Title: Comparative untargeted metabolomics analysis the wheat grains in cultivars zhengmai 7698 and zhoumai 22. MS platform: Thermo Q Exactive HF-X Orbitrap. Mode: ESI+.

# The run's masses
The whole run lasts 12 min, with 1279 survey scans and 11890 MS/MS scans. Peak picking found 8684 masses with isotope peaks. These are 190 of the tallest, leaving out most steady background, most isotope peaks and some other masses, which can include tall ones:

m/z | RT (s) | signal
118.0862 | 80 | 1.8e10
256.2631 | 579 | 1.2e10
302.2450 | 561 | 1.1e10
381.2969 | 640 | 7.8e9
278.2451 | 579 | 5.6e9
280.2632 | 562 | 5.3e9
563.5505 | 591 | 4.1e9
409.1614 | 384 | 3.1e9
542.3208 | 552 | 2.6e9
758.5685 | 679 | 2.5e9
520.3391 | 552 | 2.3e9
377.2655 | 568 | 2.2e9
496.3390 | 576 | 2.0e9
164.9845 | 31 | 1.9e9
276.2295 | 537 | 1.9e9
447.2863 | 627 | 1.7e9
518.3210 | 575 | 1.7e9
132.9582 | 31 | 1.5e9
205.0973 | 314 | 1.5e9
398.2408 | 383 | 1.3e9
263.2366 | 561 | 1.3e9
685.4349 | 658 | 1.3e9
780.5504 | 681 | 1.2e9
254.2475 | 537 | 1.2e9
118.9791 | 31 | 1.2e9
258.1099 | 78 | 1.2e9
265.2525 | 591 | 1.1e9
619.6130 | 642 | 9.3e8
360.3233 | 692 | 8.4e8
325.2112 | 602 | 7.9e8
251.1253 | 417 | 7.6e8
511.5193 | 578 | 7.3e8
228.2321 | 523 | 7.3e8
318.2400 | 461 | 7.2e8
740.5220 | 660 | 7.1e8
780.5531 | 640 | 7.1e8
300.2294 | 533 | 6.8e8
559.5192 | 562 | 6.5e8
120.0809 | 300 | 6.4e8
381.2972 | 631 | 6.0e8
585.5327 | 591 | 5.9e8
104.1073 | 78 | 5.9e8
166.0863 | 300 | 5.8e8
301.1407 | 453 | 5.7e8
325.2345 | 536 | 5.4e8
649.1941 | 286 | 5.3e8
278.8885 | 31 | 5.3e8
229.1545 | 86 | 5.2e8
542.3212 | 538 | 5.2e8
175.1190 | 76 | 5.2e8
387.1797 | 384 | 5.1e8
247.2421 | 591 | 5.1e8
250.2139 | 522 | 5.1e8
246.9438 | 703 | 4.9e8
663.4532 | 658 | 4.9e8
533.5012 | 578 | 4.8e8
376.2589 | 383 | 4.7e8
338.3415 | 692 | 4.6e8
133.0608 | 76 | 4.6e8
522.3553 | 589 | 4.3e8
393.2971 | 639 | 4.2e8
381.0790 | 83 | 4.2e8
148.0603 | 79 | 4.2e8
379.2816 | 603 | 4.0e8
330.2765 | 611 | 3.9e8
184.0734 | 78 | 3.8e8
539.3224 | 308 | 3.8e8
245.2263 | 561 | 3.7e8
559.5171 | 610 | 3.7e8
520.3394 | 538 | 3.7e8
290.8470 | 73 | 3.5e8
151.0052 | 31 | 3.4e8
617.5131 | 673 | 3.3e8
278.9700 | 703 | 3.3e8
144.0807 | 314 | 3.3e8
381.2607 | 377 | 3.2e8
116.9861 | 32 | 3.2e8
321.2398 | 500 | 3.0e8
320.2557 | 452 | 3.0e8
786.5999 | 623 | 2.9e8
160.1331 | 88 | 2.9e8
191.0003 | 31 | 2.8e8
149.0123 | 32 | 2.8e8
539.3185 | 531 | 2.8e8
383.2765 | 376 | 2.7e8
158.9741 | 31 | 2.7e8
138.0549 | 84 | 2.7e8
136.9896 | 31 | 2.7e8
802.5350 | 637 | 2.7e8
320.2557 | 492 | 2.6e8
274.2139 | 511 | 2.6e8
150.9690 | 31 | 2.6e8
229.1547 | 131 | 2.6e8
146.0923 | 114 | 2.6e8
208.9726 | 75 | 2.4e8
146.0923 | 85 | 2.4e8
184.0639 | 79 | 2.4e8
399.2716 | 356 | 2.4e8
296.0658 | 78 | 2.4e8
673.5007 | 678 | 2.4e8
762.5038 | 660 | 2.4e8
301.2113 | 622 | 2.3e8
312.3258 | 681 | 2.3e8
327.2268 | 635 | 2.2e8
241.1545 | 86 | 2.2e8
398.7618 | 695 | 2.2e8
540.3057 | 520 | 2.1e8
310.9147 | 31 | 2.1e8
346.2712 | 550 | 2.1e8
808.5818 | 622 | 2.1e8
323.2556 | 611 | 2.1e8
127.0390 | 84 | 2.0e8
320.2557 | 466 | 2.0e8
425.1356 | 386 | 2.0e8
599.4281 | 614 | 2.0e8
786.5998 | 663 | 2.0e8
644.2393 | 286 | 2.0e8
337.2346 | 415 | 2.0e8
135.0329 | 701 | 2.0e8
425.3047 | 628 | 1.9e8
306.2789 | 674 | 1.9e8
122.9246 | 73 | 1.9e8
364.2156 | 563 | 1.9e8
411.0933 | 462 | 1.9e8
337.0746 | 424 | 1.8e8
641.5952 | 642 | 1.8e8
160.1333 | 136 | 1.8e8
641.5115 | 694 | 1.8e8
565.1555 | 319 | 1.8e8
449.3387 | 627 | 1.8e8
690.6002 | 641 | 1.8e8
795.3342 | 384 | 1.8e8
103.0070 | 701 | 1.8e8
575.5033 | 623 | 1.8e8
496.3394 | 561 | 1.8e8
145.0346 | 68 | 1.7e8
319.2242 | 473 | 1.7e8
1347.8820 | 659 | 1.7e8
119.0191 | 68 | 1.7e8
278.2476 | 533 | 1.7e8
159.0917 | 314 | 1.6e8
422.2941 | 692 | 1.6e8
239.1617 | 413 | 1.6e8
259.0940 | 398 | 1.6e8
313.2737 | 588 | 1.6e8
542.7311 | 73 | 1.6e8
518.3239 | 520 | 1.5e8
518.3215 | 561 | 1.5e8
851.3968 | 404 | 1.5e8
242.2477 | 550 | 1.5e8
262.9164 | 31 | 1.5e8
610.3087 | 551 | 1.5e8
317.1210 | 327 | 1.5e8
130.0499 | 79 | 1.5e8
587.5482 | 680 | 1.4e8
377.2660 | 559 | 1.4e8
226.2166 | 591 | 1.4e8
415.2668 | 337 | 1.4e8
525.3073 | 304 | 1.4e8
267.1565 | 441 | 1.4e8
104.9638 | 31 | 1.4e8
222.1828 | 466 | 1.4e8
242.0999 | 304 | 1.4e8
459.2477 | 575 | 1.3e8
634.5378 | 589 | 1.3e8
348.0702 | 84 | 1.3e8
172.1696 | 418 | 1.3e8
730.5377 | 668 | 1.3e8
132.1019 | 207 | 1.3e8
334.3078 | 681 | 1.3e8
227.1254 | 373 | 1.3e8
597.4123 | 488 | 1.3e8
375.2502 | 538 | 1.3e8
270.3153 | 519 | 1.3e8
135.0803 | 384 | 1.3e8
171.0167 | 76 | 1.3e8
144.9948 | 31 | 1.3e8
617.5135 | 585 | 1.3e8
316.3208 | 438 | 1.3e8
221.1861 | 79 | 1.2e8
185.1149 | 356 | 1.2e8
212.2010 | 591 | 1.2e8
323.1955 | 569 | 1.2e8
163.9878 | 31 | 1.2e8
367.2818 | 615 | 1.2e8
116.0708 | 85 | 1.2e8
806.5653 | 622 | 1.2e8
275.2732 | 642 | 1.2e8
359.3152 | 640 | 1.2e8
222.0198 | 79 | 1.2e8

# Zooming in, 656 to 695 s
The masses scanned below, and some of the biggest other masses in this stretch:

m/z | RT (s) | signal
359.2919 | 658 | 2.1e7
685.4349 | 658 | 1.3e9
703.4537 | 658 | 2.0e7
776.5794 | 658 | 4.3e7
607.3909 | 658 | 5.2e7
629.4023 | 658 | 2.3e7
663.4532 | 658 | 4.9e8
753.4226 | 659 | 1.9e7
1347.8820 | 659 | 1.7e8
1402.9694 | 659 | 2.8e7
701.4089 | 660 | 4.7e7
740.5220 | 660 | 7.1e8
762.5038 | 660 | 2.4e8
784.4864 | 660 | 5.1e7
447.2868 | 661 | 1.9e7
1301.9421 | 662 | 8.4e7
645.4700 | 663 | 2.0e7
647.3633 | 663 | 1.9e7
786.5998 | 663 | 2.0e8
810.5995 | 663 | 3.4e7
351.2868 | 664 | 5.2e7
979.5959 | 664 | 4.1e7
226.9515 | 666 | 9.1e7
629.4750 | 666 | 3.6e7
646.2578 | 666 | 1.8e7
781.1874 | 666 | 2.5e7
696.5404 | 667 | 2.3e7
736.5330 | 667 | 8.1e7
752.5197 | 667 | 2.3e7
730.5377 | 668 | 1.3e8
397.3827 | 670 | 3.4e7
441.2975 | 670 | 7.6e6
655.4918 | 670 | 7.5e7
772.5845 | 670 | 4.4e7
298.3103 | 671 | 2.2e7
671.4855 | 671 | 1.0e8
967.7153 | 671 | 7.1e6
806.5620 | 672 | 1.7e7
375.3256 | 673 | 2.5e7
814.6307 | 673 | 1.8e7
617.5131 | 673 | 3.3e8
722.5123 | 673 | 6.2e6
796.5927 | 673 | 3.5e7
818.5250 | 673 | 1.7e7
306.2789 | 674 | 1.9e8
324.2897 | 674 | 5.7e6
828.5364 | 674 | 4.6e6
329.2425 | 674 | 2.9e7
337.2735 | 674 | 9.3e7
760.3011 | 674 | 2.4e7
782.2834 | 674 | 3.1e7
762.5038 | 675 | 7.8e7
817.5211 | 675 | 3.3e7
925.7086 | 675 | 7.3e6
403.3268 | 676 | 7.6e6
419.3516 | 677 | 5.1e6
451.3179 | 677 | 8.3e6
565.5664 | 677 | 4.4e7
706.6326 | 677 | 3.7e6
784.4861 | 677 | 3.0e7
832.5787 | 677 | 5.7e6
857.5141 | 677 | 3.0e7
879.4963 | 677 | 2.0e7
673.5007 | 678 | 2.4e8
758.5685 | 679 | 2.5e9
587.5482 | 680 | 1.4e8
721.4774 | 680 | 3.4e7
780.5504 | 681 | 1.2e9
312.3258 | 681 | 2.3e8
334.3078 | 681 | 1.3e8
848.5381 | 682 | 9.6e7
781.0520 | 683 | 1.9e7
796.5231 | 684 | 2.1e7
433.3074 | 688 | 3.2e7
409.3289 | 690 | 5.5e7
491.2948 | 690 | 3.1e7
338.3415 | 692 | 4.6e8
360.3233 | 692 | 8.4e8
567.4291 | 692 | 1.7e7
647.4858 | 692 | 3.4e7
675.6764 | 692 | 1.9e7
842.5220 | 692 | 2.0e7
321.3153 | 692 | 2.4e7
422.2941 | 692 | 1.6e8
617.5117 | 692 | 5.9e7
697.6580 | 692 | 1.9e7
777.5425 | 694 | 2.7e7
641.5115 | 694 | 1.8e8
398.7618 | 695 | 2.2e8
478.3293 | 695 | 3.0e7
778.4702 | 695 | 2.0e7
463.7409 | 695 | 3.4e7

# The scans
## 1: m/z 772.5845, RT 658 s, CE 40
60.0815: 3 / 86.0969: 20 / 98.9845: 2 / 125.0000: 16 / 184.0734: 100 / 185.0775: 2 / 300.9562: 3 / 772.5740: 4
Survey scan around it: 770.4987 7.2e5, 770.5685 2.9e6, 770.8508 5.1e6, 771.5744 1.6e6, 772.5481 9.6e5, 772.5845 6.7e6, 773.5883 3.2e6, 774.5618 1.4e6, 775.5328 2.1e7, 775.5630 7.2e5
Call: Assigned ions: 184.0734 C5H15NO4P+, 125.0000 C2H6O4P+, 86.0969 C5H12N+. Composition C43H83NO8P+; not identified further.

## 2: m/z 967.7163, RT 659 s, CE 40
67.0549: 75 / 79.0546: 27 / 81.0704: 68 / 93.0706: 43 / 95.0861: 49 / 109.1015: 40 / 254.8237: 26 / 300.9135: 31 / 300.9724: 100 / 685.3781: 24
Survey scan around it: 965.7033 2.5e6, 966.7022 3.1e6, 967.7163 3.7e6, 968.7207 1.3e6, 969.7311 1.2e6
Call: Fragments with one fitting formula: 109.1015 C8H13+, 95.0861 C7H11+, 93.0706 C7H9+, 81.0704 C6H9+, 67.0549 C5H7+.

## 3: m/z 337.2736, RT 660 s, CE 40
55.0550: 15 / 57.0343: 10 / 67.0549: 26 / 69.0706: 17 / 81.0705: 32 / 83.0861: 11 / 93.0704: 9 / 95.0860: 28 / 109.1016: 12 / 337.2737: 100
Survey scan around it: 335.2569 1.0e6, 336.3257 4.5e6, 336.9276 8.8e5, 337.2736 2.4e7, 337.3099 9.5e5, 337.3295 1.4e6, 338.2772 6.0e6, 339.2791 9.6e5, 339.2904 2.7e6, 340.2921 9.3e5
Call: Composition C21H37O3+; not identified further. Possibly formed in the source.

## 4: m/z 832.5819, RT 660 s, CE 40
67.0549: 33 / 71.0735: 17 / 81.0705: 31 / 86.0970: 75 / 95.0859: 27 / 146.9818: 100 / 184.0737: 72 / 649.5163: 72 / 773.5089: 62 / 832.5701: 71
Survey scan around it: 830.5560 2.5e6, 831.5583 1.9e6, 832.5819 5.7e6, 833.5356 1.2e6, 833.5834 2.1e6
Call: Fragments: 773.5089 C43H75NaO8P+, 146.9818 C2H5NaO4P+, 95.0859 C7H11+, 86.0970 C5H12N+, 81.0705 C6H9+, 67.0549 C5H7+. Ion formula probably C46H84NNaO8P+.

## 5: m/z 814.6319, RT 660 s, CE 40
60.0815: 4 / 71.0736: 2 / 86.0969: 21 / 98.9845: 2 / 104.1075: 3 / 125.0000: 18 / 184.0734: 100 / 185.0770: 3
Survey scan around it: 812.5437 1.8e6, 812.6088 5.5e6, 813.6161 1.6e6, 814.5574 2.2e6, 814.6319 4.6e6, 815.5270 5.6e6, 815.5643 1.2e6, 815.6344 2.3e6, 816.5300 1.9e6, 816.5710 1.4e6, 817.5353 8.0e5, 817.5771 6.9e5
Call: Assigned ions: 184.0734 C5H15NO4P+, 125.0000 C2H6O4P+, 86.0969 C5H12N+. PC 38:2, C46H88NO8P, [M+H]+; phosphatidylcholine by its class-specific fragments.

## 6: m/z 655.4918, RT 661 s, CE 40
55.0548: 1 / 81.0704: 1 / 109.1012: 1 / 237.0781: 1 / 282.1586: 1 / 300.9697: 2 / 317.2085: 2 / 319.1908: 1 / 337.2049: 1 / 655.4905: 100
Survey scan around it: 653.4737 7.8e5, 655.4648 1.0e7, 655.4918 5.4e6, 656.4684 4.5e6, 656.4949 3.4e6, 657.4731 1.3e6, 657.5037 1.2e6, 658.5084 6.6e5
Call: C39H68NaO6+; most likely C39H68O6 as [M+Na]+. No structure assigned. This scan alone may not settle the call. The spectrum may be mixed.

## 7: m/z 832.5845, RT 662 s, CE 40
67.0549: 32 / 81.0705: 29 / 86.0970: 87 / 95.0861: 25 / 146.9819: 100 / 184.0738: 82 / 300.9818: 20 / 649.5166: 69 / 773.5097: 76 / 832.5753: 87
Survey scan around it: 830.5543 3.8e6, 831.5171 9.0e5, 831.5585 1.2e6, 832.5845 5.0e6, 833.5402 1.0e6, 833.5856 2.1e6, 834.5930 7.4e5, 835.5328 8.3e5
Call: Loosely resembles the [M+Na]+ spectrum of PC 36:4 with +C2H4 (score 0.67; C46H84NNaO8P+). Fragments with one fitting formula: 95.0861 C7H11+, 86.0970 C5H12N+, 81.0705 C6H9+, 67.0549 C5H7+.

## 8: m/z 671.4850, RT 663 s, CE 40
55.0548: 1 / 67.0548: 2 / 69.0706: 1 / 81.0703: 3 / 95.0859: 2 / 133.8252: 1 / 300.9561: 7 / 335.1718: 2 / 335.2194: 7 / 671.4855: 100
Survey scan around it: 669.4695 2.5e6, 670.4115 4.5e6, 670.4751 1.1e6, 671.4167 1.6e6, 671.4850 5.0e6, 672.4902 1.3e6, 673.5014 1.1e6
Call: Assigned ions: 335.2194 C18H32NaO4+, 95.0859 C7H11+, 81.0703 C6H9+, 67.0548 C5H7+. Ion formula probably C39H68NaO7+.

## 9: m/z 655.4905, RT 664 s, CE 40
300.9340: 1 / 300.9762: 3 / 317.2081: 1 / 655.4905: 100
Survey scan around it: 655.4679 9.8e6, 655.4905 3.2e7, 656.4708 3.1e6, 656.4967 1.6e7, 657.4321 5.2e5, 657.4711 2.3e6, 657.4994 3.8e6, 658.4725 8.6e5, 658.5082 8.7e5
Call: Ion formula probably C39H68NaO6+. This scan alone may not settle the call.

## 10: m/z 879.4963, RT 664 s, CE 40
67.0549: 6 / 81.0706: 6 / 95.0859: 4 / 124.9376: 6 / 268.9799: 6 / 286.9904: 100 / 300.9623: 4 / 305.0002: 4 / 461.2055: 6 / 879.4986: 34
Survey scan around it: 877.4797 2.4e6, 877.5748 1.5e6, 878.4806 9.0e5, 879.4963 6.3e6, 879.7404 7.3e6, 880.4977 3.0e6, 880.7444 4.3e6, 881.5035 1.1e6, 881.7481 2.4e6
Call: Fragments with one fitting formula: 81.0706 C6H9+, 67.0549 C5H7+. The spectrum may be mixed.

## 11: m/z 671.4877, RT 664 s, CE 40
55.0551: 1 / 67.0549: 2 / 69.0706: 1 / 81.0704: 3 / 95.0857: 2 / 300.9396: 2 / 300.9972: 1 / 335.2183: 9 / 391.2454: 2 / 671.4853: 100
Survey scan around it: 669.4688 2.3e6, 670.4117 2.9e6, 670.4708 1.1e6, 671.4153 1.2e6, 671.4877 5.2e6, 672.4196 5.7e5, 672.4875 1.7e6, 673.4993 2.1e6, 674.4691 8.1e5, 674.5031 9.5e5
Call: Fragments with one fitting formula: 95.0857 C7H11+, 81.0704 C6H9+, 69.0706 C5H9+, 67.0549 C5H7+, 55.0551 C4H7+.

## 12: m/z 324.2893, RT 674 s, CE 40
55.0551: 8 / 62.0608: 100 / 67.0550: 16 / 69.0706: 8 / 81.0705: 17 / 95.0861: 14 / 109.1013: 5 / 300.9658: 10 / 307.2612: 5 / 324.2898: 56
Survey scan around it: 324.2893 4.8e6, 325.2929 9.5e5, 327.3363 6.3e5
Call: Assigned product ions: 95.0861 C7H11+, 81.0705 C6H9+, 69.0706 C5H9+, 67.0550 C5H7+, 62.0608 C2H8NO+, 55.0551 C4H7+. Lipid NAE 18:2 (C20H37NO2, [M+H]+); chains and positions are not fixed.

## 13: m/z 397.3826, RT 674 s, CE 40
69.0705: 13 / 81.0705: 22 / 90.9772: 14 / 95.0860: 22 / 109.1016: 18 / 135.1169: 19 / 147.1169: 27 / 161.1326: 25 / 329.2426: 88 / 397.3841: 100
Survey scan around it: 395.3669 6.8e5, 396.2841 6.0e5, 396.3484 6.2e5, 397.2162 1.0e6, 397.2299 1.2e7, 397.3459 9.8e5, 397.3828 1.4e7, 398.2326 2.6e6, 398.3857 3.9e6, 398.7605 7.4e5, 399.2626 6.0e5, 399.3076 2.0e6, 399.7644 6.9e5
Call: Ion formula probably C29H49+. This scan alone may not settle the call. The spectrum may be mixed.

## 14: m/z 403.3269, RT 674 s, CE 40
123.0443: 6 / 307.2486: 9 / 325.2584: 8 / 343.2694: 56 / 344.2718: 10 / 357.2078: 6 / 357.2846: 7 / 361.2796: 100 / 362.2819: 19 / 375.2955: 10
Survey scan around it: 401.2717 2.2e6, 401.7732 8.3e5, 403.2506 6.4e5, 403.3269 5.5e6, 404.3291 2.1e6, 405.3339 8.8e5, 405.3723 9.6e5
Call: Losses from the precursor: C3H6 to 361.2796. Fragments with one fitting formula: 123.0443 C7H7O2+.

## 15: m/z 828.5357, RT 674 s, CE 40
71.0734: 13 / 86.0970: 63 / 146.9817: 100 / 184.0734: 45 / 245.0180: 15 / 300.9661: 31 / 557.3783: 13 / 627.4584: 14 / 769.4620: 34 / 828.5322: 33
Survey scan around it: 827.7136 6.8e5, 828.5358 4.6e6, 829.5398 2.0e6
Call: Fragment formulas: 769.4620 C39H71NaO11P+, 146.9817 C2H5NaO4P+, 86.0970 C5H12N+. A weak lead: PC 34:2;O3, C42H80NO11P, [M+Na]+.

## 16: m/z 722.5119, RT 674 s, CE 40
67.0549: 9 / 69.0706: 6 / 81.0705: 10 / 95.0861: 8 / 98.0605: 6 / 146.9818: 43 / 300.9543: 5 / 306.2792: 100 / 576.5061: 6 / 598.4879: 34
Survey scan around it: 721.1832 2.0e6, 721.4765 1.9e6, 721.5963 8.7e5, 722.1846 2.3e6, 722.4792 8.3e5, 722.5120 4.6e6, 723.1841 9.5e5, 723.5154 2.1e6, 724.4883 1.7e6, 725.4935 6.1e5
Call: A weak lead: PE 36:4, C41H74NO8P, [M+H-H2O]+. This ion alone may not settle the call.

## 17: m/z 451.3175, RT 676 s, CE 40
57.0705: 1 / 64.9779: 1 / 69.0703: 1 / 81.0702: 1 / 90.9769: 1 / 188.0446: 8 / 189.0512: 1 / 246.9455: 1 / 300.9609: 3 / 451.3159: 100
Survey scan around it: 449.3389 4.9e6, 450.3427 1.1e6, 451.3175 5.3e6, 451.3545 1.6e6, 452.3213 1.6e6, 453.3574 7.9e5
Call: Fragments with one fitting formula: 81.0702 C6H9+, 69.0703 C5H9+, 57.0705 C4H9+.

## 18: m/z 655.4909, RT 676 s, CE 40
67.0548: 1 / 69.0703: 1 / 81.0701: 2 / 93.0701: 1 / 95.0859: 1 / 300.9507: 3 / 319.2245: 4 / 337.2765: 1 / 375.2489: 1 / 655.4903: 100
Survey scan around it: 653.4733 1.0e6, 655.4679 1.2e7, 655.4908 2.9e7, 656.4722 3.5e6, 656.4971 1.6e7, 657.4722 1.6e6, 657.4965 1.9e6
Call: Fragments: 319.2245 C18H32NaO3+, 95.0859 C7H11+, 93.0701 C7H9+, 81.0701 C6H9+, 69.0703 C5H9+, 67.0548 C5H7+. C39H68NaO6+; most likely C39H68O6 as [M+Na]+. No structure assigned.

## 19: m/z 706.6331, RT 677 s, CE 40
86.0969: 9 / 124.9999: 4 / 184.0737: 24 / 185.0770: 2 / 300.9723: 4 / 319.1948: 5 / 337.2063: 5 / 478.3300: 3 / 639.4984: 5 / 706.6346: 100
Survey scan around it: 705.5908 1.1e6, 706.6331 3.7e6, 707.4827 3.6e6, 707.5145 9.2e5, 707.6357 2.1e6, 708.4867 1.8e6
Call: Fragments with one fitting formula: 86.0969 C5H12N+.

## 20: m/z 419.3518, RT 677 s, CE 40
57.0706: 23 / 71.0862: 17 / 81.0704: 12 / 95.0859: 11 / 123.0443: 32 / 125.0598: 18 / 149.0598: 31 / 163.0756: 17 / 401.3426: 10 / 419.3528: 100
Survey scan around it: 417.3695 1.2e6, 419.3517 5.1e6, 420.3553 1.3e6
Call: Peaks explained: 149.0598 C9H9O2+, 123.0443 C7H7O2+, 57.0706 C4H9+. Tentatively 1-(3,5-dihydroxyphenyl)henicosan-2-one, CCCCCCCCCCCCCCCCCCCC(=O)Cc1cc(O)cc(O)c1 or a related isomer (C27H46O3, [M+H]+).
Structure candidates for C27H46O3 [M+H]+, most likely first:
- 0.35 1-(3,5-dihydroxyphenyl)henicosan-2-one, CCCCCCCCCCCCCCCCCCCC(=O)Cc1cc(O)cc(O)c1
- 0.65 other

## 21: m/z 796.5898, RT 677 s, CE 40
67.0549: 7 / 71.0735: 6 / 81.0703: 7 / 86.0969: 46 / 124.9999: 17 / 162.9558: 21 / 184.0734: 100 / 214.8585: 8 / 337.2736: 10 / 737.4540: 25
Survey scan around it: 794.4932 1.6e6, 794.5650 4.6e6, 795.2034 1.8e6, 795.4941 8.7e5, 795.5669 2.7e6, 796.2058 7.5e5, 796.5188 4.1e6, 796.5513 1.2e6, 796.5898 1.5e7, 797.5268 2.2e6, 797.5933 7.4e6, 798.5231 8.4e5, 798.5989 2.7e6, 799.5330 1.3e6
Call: Assigned product ions: 337.2736 C21H37O3+, 184.0734 C5H15NO4P+, 124.9999 C2H6O4P+, 86.0969 C5H12N+, 81.0703 C6H9+, 67.0549 C5H7+. Ion formula probably C45H83NO8P+.

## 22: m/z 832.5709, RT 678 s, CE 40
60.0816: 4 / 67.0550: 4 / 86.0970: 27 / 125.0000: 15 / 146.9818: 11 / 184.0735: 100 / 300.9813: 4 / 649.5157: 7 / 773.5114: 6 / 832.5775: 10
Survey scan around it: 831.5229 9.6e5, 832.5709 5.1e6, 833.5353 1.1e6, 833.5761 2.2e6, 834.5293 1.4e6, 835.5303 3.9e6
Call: Ion formula probably C44H83NO11P+. This scan alone may not settle the call.

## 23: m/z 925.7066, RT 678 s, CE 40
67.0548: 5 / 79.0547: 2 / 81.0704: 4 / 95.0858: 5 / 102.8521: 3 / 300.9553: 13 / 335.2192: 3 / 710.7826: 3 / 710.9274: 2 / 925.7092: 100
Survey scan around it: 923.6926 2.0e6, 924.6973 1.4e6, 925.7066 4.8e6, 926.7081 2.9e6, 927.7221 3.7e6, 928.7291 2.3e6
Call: Fragments with one fitting formula: 95.0858 C7H11+, 81.0704 C6H9+, 79.0547 C6H7+, 67.0548 C5H7+.

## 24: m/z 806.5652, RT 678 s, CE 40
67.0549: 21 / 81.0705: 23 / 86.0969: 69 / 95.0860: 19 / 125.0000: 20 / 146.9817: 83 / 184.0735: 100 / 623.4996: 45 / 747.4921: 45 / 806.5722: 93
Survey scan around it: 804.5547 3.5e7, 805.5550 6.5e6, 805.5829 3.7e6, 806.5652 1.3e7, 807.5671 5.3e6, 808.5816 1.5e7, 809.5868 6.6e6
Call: Assigned product ions: 146.9817 C2H5NaO4P+, 86.0969 C5H12N+. Ion formula probably C44H82NNaO8P+.

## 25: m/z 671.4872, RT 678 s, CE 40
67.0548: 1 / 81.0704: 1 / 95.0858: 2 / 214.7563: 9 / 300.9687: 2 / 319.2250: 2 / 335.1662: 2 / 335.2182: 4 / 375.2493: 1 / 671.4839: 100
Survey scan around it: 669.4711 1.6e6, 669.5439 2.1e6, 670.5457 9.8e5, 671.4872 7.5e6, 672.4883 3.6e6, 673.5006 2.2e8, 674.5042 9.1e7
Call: Ion formula probably C39H68NaO7+. This scan alone may not settle the call.

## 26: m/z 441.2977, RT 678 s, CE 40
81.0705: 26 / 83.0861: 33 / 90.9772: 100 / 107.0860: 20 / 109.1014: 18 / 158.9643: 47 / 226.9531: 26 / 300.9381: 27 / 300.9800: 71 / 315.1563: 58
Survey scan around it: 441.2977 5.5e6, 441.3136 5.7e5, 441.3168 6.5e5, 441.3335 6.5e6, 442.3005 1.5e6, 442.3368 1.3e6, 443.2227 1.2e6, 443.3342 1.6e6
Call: Ion formula probably C26H42NaO4+. This spectrum alone may not be enough to confirm it. The spectrum may be mixed.

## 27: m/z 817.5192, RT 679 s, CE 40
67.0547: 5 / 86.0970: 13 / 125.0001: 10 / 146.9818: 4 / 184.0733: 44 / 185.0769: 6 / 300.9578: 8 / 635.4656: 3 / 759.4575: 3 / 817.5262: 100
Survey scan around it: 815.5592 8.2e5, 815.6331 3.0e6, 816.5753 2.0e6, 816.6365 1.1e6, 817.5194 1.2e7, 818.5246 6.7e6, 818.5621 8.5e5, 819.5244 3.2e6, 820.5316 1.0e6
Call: Fragments with one fitting formula: 86.0970 C5H12N+, 67.0547 C5H7+.

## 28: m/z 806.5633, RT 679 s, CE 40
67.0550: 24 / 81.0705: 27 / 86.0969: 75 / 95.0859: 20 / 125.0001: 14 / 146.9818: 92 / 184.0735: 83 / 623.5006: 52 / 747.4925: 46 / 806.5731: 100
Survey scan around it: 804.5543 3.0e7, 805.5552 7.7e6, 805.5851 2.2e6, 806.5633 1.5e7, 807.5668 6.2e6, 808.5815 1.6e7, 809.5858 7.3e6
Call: Fragments: 747.4925 C41H73NaO8P+, 146.9818 C2H5NaO4P+, 95.0859 C7H11+, 86.0969 C5H12N+, 81.0705 C6H9+, 67.0550 C5H7+. Ion formula probably C44H82NNaO8P+.

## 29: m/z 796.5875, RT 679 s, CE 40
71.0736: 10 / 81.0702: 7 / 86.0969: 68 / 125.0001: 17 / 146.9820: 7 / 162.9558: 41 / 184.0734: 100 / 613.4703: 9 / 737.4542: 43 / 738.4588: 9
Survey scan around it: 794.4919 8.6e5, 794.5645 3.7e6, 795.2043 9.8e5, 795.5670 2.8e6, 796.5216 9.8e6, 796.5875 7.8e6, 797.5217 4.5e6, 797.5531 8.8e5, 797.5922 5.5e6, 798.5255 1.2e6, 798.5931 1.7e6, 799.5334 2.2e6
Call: Ion formula probably C45H83NO8P+. The spectrum may be mixed.

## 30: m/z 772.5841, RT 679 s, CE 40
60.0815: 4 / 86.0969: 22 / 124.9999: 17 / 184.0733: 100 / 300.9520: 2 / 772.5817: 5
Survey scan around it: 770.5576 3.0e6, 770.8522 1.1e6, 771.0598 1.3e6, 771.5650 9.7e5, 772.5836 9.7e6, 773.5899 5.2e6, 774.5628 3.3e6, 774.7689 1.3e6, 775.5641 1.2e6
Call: Assigned ions: 184.0733 C5H15NO4P+, 86.0969 C5H12N+. Composition C43H83NO8P+; not identified further.

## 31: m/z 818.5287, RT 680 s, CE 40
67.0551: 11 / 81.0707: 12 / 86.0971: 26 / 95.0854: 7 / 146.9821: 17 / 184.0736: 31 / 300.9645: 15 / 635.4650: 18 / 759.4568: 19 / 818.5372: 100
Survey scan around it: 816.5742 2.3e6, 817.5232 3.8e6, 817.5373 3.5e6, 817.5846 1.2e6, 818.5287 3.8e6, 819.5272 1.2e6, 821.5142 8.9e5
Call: Losses from the precursor: C3H9N to 759.4568. Fragments with one fitting formula: 95.0854 C7H11+, 86.0971 C5H12N+, 81.0707 C6H9+, 67.0551 C5H7+.

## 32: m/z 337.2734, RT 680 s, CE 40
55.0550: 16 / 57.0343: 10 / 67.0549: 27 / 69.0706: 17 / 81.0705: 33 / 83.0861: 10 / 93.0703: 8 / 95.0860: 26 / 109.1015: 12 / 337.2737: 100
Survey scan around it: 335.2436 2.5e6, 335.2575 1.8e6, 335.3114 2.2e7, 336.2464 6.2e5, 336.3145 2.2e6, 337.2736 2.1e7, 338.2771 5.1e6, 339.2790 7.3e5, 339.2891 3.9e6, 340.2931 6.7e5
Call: Peaks explained: 109.1015 C8H13+, 95.0860 C7H11+, 81.0705 C6H9+, 69.0706 C5H9+, 67.0549 C5H7+, 55.0550 C4H7+. Composition C21H37O3+; not identified further. Possibly formed in the source.

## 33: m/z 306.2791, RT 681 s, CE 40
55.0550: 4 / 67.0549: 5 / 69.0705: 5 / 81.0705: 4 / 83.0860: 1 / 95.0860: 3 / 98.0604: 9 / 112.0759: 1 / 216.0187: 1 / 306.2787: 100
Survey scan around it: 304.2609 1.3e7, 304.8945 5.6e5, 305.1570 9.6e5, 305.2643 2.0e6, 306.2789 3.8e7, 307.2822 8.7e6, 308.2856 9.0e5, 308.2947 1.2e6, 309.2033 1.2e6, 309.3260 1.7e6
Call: Comes out with scan 12, and the two masses fit one molecule, C20H37NO2, as [M+H]+ there and [M+H-H2O]+ here. So this ion is probably C20H36NO+.

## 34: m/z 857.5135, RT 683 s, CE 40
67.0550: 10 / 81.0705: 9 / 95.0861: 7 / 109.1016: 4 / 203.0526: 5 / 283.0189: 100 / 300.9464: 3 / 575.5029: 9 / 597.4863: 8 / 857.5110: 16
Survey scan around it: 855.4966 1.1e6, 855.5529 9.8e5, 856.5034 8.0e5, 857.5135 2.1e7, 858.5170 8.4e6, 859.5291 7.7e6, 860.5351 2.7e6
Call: Assigned ions: 283.0189 C6H13NaO9P+, 203.0526 C6H12NaO6+, 109.1016 C8H13+, 95.0861 C7H11+, 81.0705 C6H9+, 67.0550 C5H7+. C43H79NaO13P+; most likely C43H79O13P as [M+Na]+. No structure assigned. Likely class: Glycerophospholipids.

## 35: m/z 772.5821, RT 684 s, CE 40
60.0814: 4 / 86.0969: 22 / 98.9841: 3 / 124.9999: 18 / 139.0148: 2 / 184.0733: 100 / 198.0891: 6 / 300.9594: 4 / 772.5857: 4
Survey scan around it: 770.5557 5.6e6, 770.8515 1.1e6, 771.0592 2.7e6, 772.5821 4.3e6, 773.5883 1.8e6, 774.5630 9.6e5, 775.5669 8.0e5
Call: Fragments: 198.0891 C6H17NO4P+, 184.0733 C5H15NO4P+, 124.9999 C2H6O4P+, 86.0969 C5H12N+. Composition C43H83NO8P+; not identified further.

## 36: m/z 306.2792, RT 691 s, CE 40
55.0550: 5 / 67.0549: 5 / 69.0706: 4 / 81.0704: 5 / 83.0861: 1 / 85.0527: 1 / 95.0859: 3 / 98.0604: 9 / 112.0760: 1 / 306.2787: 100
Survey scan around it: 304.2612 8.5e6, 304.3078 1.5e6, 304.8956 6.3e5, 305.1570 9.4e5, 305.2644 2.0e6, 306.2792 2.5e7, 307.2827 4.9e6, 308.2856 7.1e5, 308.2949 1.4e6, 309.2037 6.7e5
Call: This mass peaks at the same time as that of scan 12, and the two masses fit one molecule, C20H37NO2, as [M+H]+ there and [M+H-H2O]+ here. So this ion is probably C20H36NO+.

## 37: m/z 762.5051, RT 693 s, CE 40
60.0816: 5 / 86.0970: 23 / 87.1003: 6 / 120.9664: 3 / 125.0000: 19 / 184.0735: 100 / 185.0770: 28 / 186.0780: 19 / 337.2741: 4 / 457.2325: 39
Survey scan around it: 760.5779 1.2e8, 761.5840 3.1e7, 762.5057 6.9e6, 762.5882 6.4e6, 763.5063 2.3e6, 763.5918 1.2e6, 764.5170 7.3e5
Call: Assigned product ions: 457.2325 C21H39NaO7P+, 86.0970 C5H12N+, 60.0816 C3H10N+. Ion formula probably C41H74NNaO8P+.

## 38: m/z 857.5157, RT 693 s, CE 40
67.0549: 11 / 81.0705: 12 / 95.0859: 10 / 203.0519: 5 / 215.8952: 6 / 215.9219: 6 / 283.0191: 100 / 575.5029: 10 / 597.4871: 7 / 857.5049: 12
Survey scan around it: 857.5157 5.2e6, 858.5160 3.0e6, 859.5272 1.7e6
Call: Fragments: 283.0191 C6H13NaO9P+, 81.0705 C6H9+, 67.0549 C5H7+. C43H79NaO13P+; most likely C43H79O13P as [M+Na]+. No structure assigned.

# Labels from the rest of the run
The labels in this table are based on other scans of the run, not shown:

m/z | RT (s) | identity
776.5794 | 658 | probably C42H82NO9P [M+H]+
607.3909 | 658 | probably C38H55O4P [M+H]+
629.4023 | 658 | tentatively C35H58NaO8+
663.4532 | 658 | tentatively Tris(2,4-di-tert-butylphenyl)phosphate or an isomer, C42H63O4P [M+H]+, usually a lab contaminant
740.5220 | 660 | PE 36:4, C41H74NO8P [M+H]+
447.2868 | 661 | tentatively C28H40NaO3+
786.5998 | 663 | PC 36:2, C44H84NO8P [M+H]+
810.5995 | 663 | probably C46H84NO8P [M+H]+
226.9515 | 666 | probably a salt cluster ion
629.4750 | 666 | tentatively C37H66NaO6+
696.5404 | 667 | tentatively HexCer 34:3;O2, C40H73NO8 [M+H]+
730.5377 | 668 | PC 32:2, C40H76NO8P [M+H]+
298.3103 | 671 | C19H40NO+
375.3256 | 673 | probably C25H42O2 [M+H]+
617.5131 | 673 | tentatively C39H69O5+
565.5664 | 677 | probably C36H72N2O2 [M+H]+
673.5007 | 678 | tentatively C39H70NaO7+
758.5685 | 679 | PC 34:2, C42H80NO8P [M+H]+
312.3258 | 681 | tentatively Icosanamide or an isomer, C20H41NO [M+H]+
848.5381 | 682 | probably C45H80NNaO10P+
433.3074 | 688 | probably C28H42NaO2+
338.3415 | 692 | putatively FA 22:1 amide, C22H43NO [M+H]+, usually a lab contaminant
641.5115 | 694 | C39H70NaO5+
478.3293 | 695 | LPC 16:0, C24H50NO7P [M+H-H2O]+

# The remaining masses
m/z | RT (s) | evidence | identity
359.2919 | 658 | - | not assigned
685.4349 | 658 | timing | probably [M+Na]+ of the molecule that gives 663.4532 (tentatively Tris(2,4-di-tert-butylphenyl)phosphate or an isomer), usually a lab contaminant
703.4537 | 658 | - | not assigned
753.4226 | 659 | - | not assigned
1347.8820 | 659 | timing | probably [2M+Na]+ of the molecule that gives 663.4532 (tentatively Tris(2,4-di-tert-butylphenyl)phosphate or an isomer), usually a lab contaminant
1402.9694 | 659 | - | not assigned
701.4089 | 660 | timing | probably [M+K]+ of the molecule that gives 663.4532 (tentatively Tris(2,4-di-tert-butylphenyl)phosphate or an isomer), usually a lab contaminant
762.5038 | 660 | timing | probably [M+Na]+ of the molecule that gives 740.5220 (PE 36:4)
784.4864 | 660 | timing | probably [M+2Na-H]+ of the molecule that gives 740.5220 (PE 36:4)
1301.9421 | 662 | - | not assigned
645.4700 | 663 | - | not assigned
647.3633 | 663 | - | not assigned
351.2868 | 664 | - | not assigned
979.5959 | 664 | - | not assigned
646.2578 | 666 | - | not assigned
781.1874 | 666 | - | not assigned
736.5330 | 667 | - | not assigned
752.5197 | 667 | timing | probably [M+Na]+ of the molecule that gives 730.5377 (PC 32:2)
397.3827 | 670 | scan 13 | tentatively C29H49+ (the spectrum may be mixed)
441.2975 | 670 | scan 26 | tentatively C26H42NaO4+ (the spectrum may be mixed)
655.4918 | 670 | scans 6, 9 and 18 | probably C39H68O6 [M+Na]+ (the spectrum may be mixed)
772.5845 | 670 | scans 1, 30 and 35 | C43H83NO8P+
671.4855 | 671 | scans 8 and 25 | tentatively C39H68NaO7+
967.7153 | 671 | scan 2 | not assigned
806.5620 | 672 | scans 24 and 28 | tentatively C44H82NNaO8P+
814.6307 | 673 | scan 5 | PC 38:2, C46H88NO8P [M+H]+
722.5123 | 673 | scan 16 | tentatively PE 36:4, C41H74NO8P [M+H-H2O]+
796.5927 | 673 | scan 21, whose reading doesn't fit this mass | not assigned
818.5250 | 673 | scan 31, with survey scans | probably an isotope peak of 817.5211
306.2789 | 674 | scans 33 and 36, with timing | probably [M+H-H2O]+ of the molecule that gives 324.2897 (NAE 18:2)
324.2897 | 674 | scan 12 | NAE 18:2, C20H37NO2 [M+H]+
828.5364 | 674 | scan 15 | tentatively PC 34:2;O3, C42H80NO11P [M+Na]+
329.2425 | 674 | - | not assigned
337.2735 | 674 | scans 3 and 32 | C21H37O3+
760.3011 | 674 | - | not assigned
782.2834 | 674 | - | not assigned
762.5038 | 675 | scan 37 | tentatively C41H74NNaO8P+
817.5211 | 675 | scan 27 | not assigned
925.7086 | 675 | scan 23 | not assigned
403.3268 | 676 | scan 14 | not assigned
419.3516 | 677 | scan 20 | tentatively 1-(3,5-dihydroxyphenyl)henicosan-2-one or an isomer, C27H46O3 [M+H]+
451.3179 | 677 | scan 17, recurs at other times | not assigned (perhaps background, or a peak's tail)
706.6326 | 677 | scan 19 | not assigned
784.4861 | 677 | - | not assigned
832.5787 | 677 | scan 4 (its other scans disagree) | tentatively C46H84NNaO8P+
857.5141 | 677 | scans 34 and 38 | probably C43H79O13P [M+Na]+
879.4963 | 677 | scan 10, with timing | probably [M+2Na-H]+ of the molecule that gives 857.5141 (C43H79O13P)
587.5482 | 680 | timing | probably [M+Na]+ of the molecule that gives 565.5664 (C36H72N2O2)
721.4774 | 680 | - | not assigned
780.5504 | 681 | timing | probably [M+Na]+ of the molecule that gives 758.5685 (PC 34:2)
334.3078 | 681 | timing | probably [M+Na]+ of the molecule that gives 312.3258 (tentatively Icosanamide or an isomer)
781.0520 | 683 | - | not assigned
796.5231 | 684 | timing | probably [M+K]+ of the molecule that gives 758.5685 (PC 34:2)
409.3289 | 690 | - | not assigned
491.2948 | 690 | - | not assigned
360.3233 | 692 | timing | probably [M+Na]+ of the molecule that gives 338.3415 (putatively FA 22:1 amide), usually a lab contaminant
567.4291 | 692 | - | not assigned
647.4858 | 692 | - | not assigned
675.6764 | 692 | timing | probably [2M+H]+ of the molecule that gives 338.3415 (putatively FA 22:1 amide), usually a lab contaminant
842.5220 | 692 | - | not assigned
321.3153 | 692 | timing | probably [M+H-NH3]+ of the molecule that gives 338.3415 (putatively FA 22:1 amide), usually a lab contaminant
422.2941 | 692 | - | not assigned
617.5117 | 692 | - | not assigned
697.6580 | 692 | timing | probably [2M+Na]+ of the molecule that gives 338.3415 (putatively FA 22:1 amide), usually a lab contaminant
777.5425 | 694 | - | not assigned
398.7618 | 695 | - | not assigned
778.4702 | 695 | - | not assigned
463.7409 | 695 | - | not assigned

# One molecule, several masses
- At 658 s, 4 masses probably come from one molecule, tentatively Tris(2,4-di-tert-butylphenyl)phosphate or an isomer (C42H63O4P), usually a lab contaminant: 663.4532 [M+H]+, 685.4349 [M+Na]+, 701.4089 [M+K]+ and 1347.8820 [2M+Na]+.
- At 660 s, 3 masses probably come from one molecule, PE 36:4 (C41H74NO8P): 740.5220 [M+H]+, 762.5038 [M+Na]+ and 784.4864 [M+2Na-H]+.
- At 668 s, 2 masses probably come from one molecule, PC 32:2 (C40H76NO8P): 730.5377 [M+H]+ and 752.5197 [M+Na]+.
- At 674 s, 2 masses probably come from one molecule, NAE 18:2 (C20H37NO2): 324.2897 [M+H]+ and 306.2789 [M+H-H2O]+.
- At 677 s, 2 masses probably come from one molecule, C43H79O13P: 857.5141 [M+Na]+ and 879.4963 [M+2Na-H]+.
- At 677 s, 2 masses probably come from one molecule, C36H72N2O2: 565.5664 [M+H]+ and 587.5482 [M+Na]+.
- At 679 s, 3 masses probably come from one molecule, PC 34:2 (C42H80NO8P): 758.5685 [M+H]+, 780.5504 [M+Na]+ and 796.5231 [M+K]+.
- At 681 s, 2 masses probably come from one molecule, tentatively Icosanamide or an isomer (C20H41NO): 312.3258 [M+H]+ and 334.3078 [M+Na]+.
- At 692 s, 5 masses probably come from one molecule, putatively FA 22:1 amide (C22H43NO), usually a lab contaminant: 338.3415 [M+H]+, 360.3233 [M+Na]+, 675.6764 [2M+H]+, 697.6580 [2M+Na]+ and 321.3153 [M+H-NH3]+.